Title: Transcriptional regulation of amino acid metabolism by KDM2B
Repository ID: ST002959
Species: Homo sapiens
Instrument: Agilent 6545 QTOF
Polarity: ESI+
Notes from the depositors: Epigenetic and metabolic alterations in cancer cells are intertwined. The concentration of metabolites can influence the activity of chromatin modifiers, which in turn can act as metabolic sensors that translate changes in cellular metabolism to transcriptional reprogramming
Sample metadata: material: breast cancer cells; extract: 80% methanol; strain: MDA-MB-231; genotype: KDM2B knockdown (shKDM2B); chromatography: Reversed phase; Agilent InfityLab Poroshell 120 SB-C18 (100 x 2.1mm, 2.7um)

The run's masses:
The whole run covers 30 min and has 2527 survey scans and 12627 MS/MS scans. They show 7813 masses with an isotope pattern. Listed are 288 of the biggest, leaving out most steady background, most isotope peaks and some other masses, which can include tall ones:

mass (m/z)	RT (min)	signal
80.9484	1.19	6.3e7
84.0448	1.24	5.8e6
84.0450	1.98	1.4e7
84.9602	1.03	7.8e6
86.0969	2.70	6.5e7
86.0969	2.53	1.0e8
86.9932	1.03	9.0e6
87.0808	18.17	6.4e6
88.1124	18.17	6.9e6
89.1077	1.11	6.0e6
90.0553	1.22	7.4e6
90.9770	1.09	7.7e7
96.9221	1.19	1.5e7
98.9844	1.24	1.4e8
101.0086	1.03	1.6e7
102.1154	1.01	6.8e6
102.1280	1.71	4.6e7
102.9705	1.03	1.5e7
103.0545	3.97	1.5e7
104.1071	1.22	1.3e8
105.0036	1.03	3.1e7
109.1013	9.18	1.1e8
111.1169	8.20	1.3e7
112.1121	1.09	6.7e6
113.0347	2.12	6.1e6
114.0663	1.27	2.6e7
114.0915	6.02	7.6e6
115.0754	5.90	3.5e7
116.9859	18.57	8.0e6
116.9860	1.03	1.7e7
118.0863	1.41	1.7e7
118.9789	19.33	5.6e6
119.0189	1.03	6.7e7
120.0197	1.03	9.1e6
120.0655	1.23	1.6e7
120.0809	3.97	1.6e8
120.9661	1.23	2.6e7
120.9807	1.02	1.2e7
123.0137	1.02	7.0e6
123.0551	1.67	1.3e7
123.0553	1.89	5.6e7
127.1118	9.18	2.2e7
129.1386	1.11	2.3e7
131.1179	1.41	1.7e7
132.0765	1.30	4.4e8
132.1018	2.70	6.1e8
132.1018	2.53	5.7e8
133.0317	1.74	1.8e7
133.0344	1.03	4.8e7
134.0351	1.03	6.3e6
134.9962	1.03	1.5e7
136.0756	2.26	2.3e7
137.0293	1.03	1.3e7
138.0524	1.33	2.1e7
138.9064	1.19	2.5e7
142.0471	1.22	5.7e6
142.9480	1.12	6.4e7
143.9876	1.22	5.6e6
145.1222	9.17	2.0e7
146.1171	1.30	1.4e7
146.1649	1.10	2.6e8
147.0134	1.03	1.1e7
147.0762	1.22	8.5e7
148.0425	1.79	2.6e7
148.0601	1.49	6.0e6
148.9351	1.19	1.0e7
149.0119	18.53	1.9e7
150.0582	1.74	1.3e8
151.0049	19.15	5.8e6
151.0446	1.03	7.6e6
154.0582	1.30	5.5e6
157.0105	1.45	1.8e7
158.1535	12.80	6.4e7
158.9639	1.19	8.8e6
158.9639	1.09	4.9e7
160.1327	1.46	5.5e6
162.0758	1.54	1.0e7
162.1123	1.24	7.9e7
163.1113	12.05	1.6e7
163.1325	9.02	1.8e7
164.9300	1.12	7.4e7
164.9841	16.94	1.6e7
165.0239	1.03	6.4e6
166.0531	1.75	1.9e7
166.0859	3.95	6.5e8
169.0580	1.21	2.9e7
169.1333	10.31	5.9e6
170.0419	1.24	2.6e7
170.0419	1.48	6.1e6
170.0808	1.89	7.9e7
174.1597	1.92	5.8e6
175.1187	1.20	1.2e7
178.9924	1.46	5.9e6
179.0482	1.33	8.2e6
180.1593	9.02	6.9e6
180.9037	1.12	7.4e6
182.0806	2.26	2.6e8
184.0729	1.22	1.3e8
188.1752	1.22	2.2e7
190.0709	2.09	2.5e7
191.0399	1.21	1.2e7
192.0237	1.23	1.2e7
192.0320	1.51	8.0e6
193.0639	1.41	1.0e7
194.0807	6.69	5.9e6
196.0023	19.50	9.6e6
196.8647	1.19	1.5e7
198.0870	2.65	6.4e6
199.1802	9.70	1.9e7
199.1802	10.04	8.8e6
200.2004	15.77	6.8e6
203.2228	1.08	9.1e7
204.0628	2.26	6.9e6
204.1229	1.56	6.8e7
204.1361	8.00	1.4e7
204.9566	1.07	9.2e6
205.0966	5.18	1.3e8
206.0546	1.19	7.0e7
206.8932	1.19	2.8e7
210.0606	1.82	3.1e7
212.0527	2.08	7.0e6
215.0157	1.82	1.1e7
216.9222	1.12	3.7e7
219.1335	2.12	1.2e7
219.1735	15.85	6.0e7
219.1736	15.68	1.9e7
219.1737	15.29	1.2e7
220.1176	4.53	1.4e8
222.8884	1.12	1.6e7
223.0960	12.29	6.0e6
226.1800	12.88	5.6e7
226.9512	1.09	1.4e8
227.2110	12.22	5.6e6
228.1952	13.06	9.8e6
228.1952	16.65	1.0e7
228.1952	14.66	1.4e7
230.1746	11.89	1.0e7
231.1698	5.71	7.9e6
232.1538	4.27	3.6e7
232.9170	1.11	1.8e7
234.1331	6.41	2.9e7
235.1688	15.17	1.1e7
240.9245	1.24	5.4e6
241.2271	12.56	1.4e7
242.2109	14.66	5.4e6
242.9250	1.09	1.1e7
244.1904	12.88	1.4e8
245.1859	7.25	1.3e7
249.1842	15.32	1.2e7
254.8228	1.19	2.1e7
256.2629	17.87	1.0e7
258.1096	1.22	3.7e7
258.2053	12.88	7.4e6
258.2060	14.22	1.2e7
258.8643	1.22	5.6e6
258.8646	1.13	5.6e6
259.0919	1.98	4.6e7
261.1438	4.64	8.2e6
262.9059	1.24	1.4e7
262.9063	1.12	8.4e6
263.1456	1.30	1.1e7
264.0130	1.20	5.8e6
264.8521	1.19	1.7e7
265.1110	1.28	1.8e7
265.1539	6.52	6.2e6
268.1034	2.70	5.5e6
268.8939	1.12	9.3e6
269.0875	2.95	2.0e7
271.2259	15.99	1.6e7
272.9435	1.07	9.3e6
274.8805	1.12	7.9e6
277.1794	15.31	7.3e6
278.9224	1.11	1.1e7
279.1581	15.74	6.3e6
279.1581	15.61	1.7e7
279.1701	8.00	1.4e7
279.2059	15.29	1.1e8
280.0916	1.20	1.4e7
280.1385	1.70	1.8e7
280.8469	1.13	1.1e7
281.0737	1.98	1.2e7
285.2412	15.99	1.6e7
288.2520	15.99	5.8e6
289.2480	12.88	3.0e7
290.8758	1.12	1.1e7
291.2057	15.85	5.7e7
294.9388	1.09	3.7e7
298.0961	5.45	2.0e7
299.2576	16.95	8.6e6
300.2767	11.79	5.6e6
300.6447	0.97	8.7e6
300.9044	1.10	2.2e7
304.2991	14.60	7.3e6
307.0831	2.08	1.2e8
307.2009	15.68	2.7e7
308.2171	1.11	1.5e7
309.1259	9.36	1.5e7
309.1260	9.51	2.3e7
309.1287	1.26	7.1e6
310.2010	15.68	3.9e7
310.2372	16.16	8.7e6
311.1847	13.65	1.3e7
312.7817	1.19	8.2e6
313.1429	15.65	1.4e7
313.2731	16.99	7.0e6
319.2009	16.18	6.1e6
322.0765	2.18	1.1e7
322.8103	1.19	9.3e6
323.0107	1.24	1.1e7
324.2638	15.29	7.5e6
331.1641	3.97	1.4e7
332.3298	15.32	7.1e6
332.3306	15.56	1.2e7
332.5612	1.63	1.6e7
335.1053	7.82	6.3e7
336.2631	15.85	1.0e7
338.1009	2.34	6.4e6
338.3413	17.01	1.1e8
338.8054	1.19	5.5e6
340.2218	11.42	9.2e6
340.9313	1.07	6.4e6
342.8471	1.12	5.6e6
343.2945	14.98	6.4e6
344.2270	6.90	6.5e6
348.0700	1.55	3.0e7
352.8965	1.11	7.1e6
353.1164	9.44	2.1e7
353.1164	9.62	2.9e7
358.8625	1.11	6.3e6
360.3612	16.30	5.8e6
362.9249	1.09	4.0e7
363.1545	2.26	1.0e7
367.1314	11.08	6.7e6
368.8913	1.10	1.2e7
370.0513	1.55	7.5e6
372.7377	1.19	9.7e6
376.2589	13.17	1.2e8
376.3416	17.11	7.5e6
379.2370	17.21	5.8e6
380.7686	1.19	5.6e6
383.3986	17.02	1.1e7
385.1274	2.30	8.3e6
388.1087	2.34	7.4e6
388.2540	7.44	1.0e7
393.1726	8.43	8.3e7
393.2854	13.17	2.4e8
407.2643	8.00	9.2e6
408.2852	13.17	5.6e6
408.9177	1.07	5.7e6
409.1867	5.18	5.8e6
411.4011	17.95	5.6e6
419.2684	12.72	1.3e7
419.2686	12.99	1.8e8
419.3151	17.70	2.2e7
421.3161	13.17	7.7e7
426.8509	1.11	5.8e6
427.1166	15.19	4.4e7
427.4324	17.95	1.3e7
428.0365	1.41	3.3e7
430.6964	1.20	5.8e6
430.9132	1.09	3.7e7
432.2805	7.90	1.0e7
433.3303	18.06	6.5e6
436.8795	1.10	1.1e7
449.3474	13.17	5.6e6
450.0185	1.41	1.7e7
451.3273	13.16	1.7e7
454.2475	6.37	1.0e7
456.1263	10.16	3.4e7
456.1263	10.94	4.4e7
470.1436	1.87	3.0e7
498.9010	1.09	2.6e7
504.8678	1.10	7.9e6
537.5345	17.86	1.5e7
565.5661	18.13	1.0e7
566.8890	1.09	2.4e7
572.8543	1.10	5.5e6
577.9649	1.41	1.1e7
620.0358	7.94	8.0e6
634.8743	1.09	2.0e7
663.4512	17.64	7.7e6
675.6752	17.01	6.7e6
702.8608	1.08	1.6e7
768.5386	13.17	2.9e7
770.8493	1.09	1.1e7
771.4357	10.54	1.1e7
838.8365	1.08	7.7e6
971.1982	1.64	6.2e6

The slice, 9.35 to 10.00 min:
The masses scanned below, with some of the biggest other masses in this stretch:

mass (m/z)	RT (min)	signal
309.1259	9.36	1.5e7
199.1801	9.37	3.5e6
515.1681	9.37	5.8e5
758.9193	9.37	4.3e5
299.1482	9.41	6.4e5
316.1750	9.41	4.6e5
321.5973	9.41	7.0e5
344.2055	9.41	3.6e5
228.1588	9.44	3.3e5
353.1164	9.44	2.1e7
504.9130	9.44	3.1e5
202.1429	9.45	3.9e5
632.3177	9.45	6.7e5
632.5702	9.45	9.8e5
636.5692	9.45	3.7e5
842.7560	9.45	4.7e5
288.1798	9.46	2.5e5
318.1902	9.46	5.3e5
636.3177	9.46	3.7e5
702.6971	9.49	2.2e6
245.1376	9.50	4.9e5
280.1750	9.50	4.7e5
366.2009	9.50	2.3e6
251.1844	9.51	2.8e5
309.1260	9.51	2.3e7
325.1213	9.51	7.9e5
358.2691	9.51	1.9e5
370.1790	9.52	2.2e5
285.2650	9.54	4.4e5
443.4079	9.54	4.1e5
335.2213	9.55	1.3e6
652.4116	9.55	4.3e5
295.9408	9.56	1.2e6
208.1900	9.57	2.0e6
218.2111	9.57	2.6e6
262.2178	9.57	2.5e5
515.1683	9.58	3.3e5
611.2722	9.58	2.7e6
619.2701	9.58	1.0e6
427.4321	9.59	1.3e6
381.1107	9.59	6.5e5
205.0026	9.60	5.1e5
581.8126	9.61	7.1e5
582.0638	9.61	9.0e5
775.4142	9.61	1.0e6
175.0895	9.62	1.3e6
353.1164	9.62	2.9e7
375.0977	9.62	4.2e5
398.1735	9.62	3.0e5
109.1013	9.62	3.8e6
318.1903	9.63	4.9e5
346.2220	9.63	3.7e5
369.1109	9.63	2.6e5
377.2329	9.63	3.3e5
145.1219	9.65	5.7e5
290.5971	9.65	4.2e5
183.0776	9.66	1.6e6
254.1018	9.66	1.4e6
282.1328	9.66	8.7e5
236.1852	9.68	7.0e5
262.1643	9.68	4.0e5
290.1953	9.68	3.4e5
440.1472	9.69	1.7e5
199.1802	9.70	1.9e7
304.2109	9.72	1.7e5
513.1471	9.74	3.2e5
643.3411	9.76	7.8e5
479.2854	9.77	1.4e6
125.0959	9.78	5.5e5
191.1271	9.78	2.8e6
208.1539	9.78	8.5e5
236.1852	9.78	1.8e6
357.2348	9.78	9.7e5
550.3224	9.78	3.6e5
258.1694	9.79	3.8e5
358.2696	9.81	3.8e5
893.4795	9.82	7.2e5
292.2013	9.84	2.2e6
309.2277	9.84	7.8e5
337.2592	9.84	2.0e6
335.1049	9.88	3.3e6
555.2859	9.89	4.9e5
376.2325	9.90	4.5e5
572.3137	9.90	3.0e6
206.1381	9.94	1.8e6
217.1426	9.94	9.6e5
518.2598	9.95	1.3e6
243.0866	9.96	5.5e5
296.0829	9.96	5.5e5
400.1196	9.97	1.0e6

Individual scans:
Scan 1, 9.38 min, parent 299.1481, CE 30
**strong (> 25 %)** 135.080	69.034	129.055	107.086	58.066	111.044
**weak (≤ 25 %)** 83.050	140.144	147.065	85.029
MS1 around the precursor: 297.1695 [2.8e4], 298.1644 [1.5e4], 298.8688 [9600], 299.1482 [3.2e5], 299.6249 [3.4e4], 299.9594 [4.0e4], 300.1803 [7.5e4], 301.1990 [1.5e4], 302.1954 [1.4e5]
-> Ion C15H23O6+, likely [M+H]+ of C15H22O6; structure open.
Possible structures for C15H22O6 [M+H]+ (probability):
  Cc1ccc(C2OCC(O)C(C(O)C(O)CO)O2)cc1C: 0.14
  Cc1ccc(C2OC(CO)C(O)C(C(O)CO)O2)cc1C: 0.11
  Cc1ccc(C2OCC(O)C(C(O)C(O)CO)O2)c(C)c1: 0.05
  none of these: 0.70

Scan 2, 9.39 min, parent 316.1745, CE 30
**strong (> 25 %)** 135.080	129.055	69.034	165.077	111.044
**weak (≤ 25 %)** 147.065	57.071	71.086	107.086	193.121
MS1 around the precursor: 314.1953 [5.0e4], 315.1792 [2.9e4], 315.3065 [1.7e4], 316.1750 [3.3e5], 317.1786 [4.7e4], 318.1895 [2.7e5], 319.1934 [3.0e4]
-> Comes out with scan 1, and the two masses fit one molecule, C15H22O6, as [M+H]+ there and [M+NH4]+ here. So this ion is probably C15H26NO6+.

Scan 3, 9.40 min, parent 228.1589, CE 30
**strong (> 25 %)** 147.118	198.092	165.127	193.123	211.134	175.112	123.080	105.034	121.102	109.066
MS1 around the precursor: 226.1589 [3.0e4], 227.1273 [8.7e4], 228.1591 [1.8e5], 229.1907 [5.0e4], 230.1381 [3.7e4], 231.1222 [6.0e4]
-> Ion C12H22NO3+, likely [M+NH4]+ of C12H18O3; structure open.

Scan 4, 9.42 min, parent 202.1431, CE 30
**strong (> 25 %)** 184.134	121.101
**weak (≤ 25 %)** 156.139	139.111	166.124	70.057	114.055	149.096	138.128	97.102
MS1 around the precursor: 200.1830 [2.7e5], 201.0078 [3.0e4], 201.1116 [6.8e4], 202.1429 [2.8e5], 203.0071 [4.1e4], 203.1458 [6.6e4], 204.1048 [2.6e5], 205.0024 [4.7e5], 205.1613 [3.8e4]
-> [M+H]+ of C10H19NO3; best candidate, uncertain: 10-amino-10-oxodecanoic acid, NC(=O)CCCCCCCCC(=O)O. Likely class: Fatty Acyls.
Possible structures for C10H19NO3 [M+H]+ (probability):
  10-amino-10-oxodecanoic acid, NC(=O)CCCCCCCCC(=O)O: 0.59
  8-amino-3,6-dimethyl-8-oxooctanoic acid, CC(CCC(C)CC(=O)O)CC(N)=O: 0.08
  none of these: 0.33

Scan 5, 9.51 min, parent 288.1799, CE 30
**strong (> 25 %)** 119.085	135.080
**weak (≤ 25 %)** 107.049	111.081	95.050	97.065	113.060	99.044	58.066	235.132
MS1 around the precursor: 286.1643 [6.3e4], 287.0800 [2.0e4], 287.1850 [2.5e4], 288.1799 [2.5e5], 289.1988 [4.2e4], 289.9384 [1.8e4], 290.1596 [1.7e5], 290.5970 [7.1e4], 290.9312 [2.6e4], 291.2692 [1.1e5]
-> Ion C14H26NO5+, likely [M+NH4]+ of C14H22O5; structure open.

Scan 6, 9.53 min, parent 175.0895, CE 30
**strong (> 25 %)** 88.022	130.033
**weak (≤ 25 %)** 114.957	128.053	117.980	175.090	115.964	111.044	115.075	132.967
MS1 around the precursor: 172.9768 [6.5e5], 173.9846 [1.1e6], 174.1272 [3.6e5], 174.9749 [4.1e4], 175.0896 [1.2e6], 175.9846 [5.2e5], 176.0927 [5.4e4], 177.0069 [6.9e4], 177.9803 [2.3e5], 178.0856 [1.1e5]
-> Ion C7H15N2OS+, likely [M+H]+ of C7H14N2OS; structure open.
Possible structures for C7H14N2OS [M+H]+ (probability):
  N,N-dimethylmorpholine-4-carbothioamide, CN(C)C(=S)N1CCOCC1: 0.36
  none of these: 0.64

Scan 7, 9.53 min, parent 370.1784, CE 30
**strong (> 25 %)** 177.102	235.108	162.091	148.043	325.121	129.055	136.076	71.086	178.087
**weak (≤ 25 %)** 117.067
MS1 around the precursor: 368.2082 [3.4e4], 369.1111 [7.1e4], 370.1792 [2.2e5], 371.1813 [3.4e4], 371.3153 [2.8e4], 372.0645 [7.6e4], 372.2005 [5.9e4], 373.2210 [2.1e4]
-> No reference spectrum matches. Formula: undetermined. Fragments with one fitting formula: 136.076 C8H10NO+, 129.055 C6H9O3+, 117.067 C4H9N2O2+, 71.086 C5H11+. Often a marker: 136.076 (tyrosine immonium); isomers are possible.

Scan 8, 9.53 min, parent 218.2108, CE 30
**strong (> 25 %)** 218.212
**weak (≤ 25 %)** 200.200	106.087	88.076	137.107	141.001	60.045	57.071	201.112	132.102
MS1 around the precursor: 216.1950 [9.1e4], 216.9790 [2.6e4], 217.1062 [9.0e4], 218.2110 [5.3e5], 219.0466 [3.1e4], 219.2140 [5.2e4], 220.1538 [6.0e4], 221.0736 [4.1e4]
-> Ion formula C12H28NO2+; adduct and structure open. A better scan would help confirm this.

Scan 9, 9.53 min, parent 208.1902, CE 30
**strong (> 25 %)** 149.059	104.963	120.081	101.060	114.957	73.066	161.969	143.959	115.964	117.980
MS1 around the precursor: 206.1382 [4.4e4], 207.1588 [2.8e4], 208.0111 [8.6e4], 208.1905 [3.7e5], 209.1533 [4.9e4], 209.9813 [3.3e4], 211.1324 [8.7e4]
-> Ion formula probably C10H26NO3+. The call may need more than this one scan. Much of the strong signal is not assigned to this ion.

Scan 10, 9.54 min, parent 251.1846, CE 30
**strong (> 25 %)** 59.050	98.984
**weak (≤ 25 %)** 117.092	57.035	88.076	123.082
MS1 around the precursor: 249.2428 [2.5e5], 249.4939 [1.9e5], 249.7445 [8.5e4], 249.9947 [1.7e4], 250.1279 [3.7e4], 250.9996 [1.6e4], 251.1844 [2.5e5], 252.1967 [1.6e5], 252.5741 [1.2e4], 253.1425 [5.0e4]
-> Ion C12H27O5+, likely [M+H]+ of C12H26O5; structure open. Likely class: Organooxygen compounds. A better scan would help confirm this.
Possible structures for C12H26O5 [M+H]+ (probability):
  Tetrapropylene glycol, CC(O)COC(C)COC(C)COC(C)CO: 0.37
  3-[3-[3-(3-hydroxypropoxy)propoxy]propoxy]propan-1-ol, OCCCOCCCOCCCOCCCO: 0.08
  CC(O)COCC(C)OC(C)COCC(C)O: 0.05
  CC(O)COC(C)COCC(C)OCC(C)O: 0.05
  1-[2-[2-(2-hydroxypropoxy)propoxy]propoxy]propan-2-ol, CC(O)COCC(C)OCC(C)OCC(C)O: 0.04
  none of these: 0.41

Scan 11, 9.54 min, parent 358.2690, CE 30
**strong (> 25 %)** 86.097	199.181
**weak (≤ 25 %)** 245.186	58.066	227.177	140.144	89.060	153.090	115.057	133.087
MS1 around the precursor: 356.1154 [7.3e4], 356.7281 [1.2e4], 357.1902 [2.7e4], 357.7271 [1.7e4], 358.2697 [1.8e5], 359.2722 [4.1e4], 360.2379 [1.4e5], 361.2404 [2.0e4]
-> Ion C18H36N3O4+, likely [M+H]+ of C18H35N3O4; structure open.
Possible structures for C18H35N3O4 [M+H]+ (probability):
  Leu-leu-leu, CC(C)CC(N)C(=O)NC(CC(C)C)C(=O)NC(CC(C)C)C(=O)O: 0.15
  Ile-Ile-Ile, CCC(C)C(N)C(=O)NC(C(=O)NC(C(=O)O)C(C)CC)C(C)CC: 0.04
  none of these: 0.81

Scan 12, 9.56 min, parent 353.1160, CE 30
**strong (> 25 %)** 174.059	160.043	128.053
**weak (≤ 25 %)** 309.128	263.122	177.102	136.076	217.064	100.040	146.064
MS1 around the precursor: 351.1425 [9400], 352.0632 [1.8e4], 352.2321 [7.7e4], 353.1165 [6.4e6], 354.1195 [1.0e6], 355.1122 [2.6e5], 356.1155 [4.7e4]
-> [M+H]+ of C16H20N2O5S; best candidate, uncertain: Benzylpenicilloic acid, CC1(C)SC(C(NC(=O)Cc2ccccc2)C(=O)O)NC1C(=O)O. Likely class: Carboxylic acids and derivatives.
Possible structures for C16H20N2O5S [M+H]+ (probability):
  Benzylpenicilloic acid, CC1(C)SC(C(NC(=O)Cc2ccccc2)C(=O)O)NC1C(=O)O: 0.69
  CC1(C)C(C(=O)O)N2C(=O)C(NC(=O)Cc3ccccc3)C2[SH]1O: 0.07
  none of these: 0.24

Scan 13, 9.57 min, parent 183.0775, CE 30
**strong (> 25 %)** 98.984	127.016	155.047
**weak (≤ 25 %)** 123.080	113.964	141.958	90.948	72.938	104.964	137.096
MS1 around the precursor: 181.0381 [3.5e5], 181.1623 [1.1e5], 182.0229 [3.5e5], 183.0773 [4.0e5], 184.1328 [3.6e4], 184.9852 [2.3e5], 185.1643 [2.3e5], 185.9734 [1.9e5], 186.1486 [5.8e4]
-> Likely Triethyl phosphate, CCOP(=O)(OCC)OCC or a close isomer (C6H15O4P, [M+H]+).
Possible structures for C6H15O4P [M+H]+ (probability):
  Triethyl phosphate, CCOP(=O)(OCC)OCC: 0.50
  none of these: 0.50

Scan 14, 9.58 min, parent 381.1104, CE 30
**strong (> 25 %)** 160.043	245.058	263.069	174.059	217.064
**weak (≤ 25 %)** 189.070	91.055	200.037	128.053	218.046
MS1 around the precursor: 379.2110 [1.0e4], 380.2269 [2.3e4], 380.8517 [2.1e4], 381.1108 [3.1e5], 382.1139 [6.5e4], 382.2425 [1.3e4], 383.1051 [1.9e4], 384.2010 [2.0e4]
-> Ion C17H21N2O6S+, likely [M+H]+ of C17H20N2O6S; structure open. Likely class: Carboxylic acids and derivatives.
Possible structures for C17H20N2O6S [M+H]+ (probability):
  CC1(C)SC(C(NC(=O)Cc2ccccc2)C(=O)O)N(C=O)C1C(=O)O: 0.43
  none of these: 0.57

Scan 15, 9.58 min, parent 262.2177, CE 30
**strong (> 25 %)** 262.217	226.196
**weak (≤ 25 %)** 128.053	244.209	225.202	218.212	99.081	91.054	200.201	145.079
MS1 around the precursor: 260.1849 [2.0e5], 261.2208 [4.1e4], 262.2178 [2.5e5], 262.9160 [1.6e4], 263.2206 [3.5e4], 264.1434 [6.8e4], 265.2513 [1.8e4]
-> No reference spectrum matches. Formula: undetermined. Neutral losses: H2O to 244.209. Fragments with one fitting formula: 99.081 C6H11O+, 91.054 C7H7+.

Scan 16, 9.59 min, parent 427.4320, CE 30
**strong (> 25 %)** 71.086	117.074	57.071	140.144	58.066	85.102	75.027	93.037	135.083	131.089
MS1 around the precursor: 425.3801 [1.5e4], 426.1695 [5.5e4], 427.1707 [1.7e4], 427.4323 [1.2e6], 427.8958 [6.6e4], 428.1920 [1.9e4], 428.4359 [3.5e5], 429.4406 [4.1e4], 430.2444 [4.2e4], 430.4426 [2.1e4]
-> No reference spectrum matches. Formula: undetermined. Fragments with one fitting formula: 140.144 C9H18N+, 85.102 C6H13+, 71.086 C5H11+, 58.066 C3H8N+.

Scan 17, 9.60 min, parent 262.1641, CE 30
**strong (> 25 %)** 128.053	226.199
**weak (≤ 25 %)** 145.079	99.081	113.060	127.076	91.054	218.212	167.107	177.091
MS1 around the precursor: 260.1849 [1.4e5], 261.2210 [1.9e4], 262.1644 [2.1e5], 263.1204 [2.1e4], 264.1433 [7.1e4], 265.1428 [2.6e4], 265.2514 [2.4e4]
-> Ion formula C12H24NO5+; adduct and structure open. A better scan would help confirm this.

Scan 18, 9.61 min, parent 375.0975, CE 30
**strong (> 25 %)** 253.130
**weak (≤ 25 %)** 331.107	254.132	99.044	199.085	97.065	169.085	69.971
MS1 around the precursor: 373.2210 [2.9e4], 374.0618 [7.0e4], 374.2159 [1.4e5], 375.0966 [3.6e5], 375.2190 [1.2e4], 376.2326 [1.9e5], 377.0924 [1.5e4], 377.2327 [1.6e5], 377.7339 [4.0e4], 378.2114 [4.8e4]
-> Comes out with scan 12, and together they fit one molecule, C16H20N2O5S, as [M+H]+ there and [M+Na]+ here. So this ion is probably C16H20N2NaO5S+.

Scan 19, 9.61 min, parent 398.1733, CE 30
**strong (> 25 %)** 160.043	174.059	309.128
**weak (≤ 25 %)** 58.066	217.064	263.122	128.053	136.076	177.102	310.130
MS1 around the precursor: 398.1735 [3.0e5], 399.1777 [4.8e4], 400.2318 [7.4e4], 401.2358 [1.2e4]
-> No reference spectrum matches. Formula candidates: C18H28N3O5S+, score 0.25. Fragments with one fitting formula: 136.076 C8H10NO+, 58.066 C3H8N+.

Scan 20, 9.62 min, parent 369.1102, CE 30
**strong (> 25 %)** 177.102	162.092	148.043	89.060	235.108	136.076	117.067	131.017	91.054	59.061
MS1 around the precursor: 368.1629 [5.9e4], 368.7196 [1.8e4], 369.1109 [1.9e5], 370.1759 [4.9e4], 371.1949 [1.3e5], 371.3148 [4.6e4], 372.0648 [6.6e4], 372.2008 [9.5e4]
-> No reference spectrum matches. Formula: undetermined. Fragments with one fitting formula: 136.076 C8H10NO+, 117.067 C4H9N2O2+, 91.054 C7H7+, 89.060 C4H9O2+. Often a marker: 136.076 (tyrosine immonium), 91.054 (benzyl or tropylium), 89.060 (polyethylene glycol unit); isomers are possible.

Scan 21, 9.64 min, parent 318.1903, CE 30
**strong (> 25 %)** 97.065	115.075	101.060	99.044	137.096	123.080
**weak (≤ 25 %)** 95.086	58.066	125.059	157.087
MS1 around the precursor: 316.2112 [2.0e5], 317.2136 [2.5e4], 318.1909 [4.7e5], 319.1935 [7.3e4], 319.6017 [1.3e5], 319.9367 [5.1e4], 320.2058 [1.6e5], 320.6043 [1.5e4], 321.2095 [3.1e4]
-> Ion C15H28NO6+, likely [M+NH4]+ of C15H24O6; structure open.

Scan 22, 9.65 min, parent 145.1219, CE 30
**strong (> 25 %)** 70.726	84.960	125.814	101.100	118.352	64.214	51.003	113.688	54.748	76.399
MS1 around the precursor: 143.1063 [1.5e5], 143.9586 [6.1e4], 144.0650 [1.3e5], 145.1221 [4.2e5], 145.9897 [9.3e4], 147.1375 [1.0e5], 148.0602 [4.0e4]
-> Ion C8H17O2+, likely [M+H]+ of C8H16O2; structure open. Much of the strong signal is not assigned to this ion.

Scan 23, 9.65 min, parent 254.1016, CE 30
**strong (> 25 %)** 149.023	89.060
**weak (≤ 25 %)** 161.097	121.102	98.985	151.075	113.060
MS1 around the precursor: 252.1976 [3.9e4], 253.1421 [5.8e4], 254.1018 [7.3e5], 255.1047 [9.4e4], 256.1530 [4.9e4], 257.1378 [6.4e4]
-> Ion formula probably C12H16NO5+.

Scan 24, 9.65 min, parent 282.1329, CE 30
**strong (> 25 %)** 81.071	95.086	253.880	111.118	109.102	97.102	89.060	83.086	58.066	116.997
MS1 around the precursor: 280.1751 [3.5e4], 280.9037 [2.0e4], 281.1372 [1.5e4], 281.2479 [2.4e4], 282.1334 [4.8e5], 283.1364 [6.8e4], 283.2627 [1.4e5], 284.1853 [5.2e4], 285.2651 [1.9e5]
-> Ion formula probably C14H20NO5+.

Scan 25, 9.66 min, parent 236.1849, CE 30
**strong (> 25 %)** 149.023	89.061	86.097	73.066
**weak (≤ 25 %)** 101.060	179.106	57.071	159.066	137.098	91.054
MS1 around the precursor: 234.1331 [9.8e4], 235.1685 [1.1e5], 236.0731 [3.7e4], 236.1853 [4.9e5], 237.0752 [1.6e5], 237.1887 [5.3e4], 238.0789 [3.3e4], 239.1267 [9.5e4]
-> Ion formula C11H26NO4+; adduct and structure open.

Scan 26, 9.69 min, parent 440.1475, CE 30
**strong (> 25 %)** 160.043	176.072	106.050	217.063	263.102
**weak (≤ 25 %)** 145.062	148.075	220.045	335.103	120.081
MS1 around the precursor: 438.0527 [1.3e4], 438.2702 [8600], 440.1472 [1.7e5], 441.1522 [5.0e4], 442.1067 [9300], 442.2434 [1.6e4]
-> Ion formula probably C19H26N3O7S+.
Possible structures for C19H25N3O7S [M+H]+ (probability):
  CC1(C)SC(C(NC(=O)Cc2ccccc2)C(=O)NC(CO)C(=O)O)NC1C(=O)O (in silico): 0.11
  CC1(C)SC(C(N=C(O)Cc2ccccc2)C(=O)OCC(N)C(=O)O)NC1C(=O)O: 0.05
  none of these: 0.84

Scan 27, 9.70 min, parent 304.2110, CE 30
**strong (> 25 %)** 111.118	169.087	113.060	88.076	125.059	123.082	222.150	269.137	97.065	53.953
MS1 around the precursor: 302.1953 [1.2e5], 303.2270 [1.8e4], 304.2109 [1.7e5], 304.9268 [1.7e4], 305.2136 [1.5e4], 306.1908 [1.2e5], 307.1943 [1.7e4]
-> Ion formula probably C15H30NO5+. A better scan would help confirm this.

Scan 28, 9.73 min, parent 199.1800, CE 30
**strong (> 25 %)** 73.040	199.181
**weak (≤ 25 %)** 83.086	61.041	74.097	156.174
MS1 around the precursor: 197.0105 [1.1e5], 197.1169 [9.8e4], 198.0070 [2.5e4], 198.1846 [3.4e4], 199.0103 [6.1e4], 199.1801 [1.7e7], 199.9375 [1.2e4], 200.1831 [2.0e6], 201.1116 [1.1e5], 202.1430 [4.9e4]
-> Ion C11H23N2O+, likely [M+H]+ of C11H22N2O; structure open.

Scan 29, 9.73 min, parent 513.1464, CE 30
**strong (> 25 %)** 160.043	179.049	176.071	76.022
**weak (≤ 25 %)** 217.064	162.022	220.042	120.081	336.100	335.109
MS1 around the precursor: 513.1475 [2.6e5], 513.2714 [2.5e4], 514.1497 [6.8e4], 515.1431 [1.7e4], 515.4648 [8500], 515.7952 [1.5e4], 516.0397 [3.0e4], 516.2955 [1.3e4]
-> Ion C21H29N4O7S2+, likely [M+H]+ of C21H28N4O7S2; structure open.
Possible structures for C21H28N4O7S2 [M+H]+ (probability):
  CC1(C)SC(C(NC(=O)Cc2ccccc2)C(=O)NC(CS)C(=O)NCC(=O)O)NC1C(=O)O (in silico): 0.13
  none of these: 0.87

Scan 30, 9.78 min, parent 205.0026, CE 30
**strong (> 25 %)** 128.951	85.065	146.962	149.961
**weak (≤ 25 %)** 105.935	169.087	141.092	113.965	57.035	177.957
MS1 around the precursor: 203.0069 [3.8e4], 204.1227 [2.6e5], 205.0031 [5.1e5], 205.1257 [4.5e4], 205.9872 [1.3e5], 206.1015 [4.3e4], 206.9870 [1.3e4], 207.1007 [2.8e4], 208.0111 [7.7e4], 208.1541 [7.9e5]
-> Reads as inorganic or metal-containing ion.

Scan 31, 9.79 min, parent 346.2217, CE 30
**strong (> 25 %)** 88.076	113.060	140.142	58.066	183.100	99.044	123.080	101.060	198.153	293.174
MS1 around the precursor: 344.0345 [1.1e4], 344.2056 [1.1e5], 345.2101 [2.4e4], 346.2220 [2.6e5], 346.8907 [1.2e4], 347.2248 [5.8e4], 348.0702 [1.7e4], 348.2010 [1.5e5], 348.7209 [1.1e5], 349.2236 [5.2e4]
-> Ion formula probably C17H32NO6+. A better scan would help confirm this.

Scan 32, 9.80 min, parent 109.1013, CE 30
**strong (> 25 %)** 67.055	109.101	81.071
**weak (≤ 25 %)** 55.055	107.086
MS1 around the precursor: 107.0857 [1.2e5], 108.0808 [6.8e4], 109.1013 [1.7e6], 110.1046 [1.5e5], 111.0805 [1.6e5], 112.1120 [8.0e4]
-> Ion formula C8H13+; adduct and structure open.

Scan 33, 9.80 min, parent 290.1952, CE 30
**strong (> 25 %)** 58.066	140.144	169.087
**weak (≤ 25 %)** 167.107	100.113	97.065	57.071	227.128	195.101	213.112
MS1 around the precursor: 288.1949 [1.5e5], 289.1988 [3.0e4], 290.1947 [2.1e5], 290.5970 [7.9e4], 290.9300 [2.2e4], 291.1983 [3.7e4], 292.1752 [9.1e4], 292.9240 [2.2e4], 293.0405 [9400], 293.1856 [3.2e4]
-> Ion formula probably C14H28NO5+. The call may need more than this one scan.

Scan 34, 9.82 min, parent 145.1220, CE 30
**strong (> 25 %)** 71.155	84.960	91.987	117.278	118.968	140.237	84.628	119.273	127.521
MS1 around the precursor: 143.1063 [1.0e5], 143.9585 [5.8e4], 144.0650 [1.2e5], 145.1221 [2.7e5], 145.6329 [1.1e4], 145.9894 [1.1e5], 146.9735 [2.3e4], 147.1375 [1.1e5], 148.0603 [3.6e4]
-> Ion C8H17O2+, likely [M+H]+ of C8H16O2; structure open. Much of the strong signal is not assigned to this ion.

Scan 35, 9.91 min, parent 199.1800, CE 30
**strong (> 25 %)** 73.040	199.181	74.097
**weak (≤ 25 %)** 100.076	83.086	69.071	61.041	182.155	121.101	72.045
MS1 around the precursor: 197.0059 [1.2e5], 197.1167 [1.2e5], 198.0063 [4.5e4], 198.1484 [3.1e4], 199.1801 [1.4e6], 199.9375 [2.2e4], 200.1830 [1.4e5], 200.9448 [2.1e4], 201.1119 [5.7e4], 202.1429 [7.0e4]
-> Ion C11H23N2O+, likely [M+H]+ of C11H22N2O; structure open.
Possible structures for C11H22N2O [M+H]+ (probability):
  3-cyclohexyl-1,1-diethylurea, CCN(CC)C(=O)NC1CCCCC1: 0.10
  none of these: 0.90

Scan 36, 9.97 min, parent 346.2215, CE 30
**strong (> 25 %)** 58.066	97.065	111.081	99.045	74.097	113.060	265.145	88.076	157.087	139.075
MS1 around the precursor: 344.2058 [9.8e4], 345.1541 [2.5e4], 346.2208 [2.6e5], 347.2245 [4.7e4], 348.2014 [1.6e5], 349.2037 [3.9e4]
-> Ion formula probably C17H32NO6+.

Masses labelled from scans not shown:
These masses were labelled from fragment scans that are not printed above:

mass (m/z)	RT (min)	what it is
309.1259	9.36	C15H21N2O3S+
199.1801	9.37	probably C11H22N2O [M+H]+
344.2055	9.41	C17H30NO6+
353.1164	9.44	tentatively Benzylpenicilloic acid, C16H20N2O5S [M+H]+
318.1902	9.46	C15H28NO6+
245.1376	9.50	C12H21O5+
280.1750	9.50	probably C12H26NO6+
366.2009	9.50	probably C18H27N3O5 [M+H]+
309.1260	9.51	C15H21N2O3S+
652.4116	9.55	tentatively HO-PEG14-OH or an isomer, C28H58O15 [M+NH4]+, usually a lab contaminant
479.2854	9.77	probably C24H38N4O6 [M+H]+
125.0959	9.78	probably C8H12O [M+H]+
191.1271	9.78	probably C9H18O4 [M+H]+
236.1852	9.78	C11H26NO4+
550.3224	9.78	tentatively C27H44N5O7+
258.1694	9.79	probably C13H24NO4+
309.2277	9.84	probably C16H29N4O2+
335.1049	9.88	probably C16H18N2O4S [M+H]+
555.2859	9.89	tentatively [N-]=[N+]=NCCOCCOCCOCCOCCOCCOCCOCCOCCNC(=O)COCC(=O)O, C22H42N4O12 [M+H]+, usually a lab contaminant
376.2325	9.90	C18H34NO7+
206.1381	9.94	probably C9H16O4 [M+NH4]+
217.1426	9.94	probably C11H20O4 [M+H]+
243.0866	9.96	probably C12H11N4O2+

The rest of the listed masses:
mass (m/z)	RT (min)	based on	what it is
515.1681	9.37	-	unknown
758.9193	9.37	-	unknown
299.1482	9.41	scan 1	probably C15H22O6 [M+H]+
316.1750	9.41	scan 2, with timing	probably [M+NH4]+ of the molecule that gives 299.1482 (C15H22O6)
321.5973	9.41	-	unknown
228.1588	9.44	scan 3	probably C12H18O3 [M+NH4]+
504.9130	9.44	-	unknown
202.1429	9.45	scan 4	tentatively 10-amino-10-oxodecanoic acid, C10H19NO3 [M+H]+
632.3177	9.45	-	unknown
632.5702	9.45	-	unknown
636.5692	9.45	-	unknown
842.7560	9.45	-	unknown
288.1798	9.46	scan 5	probably C14H22O5 [M+NH4]+
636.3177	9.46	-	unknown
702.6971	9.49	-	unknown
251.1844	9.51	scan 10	probably C12H26O5 [M+H]+
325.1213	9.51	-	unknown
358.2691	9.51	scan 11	probably C18H35N3O4 [M+H]+
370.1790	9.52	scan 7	unknown
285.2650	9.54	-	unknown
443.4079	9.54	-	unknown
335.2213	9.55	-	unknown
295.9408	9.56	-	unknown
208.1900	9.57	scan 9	tentatively C10H26NO3+ (the spectrum may be mixed)
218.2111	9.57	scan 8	probably C12H28NO2+
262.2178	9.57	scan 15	unknown
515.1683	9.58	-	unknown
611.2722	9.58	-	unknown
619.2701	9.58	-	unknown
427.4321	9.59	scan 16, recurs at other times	unknown (perhaps background, or a peak's tail)
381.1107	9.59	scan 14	probably C17H20N2O6S [M+H]+
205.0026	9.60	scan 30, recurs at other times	probably an inorganic or metal-containing ion (perhaps background, or a peak's tail)
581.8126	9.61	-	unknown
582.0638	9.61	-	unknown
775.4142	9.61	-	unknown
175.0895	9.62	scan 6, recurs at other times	probably C7H14N2OS [M+H]+ (perhaps background, or a peak's tail)
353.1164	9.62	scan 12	tentatively Benzylpenicilloic acid, C16H20N2O5S [M+H]+
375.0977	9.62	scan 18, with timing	probably [M+Na]+ of the molecule that gives 353.1164 (tentatively Benzylpenicilloic acid)
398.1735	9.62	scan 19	unknown
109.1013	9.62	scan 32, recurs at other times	C8H13+ (perhaps background, or a peak's tail)
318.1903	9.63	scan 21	probably C15H24O6 [M+NH4]+
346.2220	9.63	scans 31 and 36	tentatively C17H32NO6+
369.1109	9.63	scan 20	unknown
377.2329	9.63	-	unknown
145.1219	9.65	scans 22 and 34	probably C8H16O2 [M+H]+ (the spectrum may be mixed)
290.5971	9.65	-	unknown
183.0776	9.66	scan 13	likely Triethyl phosphate or an isomer, C6H15O4P [M+H]+, usually a lab contaminant
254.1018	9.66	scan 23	tentatively C12H16NO5+
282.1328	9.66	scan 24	tentatively C14H20NO5+
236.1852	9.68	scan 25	C11H26NO4+
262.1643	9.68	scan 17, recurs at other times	probably C12H24NO5+ (perhaps background, or a peak's tail)
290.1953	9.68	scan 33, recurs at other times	tentatively C14H28NO5+ (perhaps background, or a peak's tail)
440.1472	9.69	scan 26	tentatively C19H26N3O7S+
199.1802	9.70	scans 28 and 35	probably C11H22N2O [M+H]+
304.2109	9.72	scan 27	tentatively C15H30NO5+
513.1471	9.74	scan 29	probably C21H28N4O7S2 [M+H]+
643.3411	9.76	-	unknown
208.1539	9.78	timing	probably [M+NH4]+ of the molecule that gives 191.1271 (C9H18O4)
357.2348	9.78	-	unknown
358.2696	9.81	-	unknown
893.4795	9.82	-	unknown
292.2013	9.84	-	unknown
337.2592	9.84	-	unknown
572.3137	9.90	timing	probably [M+NH4]+ of the molecule that gives 555.2859 (C22H42N4O12), usually a lab contaminant
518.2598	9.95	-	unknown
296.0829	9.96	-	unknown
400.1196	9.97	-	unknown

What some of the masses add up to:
- At 9.41 min, 2 masses probably come from one molecule, C15H22O6: 299.1482 [M+H]+ and 316.1750 [M+NH4]+.
- At 9.62 min, 2 masses probably come from one molecule, tentatively Benzylpenicilloic acid (C16H20N2O5S): 353.1164 [M+H]+ and 375.0977 [M+Na]+.
- At 9.78 min, 2 masses probably come from one molecule, C9H18O4: 191.1271 [M+H]+ and 208.1539 [M+NH4]+.
- At 9.89 min, 2 masses probably come from one molecule, tentatively [N-]=[N+]=NCCOCCOCCOCCOCCOCCOCCOCCOCCNC(=O)COCC(=O)O (C22H42N4O12), usually a lab contaminant: 555.2859 [M+H]+ and 572.3137 [M+NH4]+.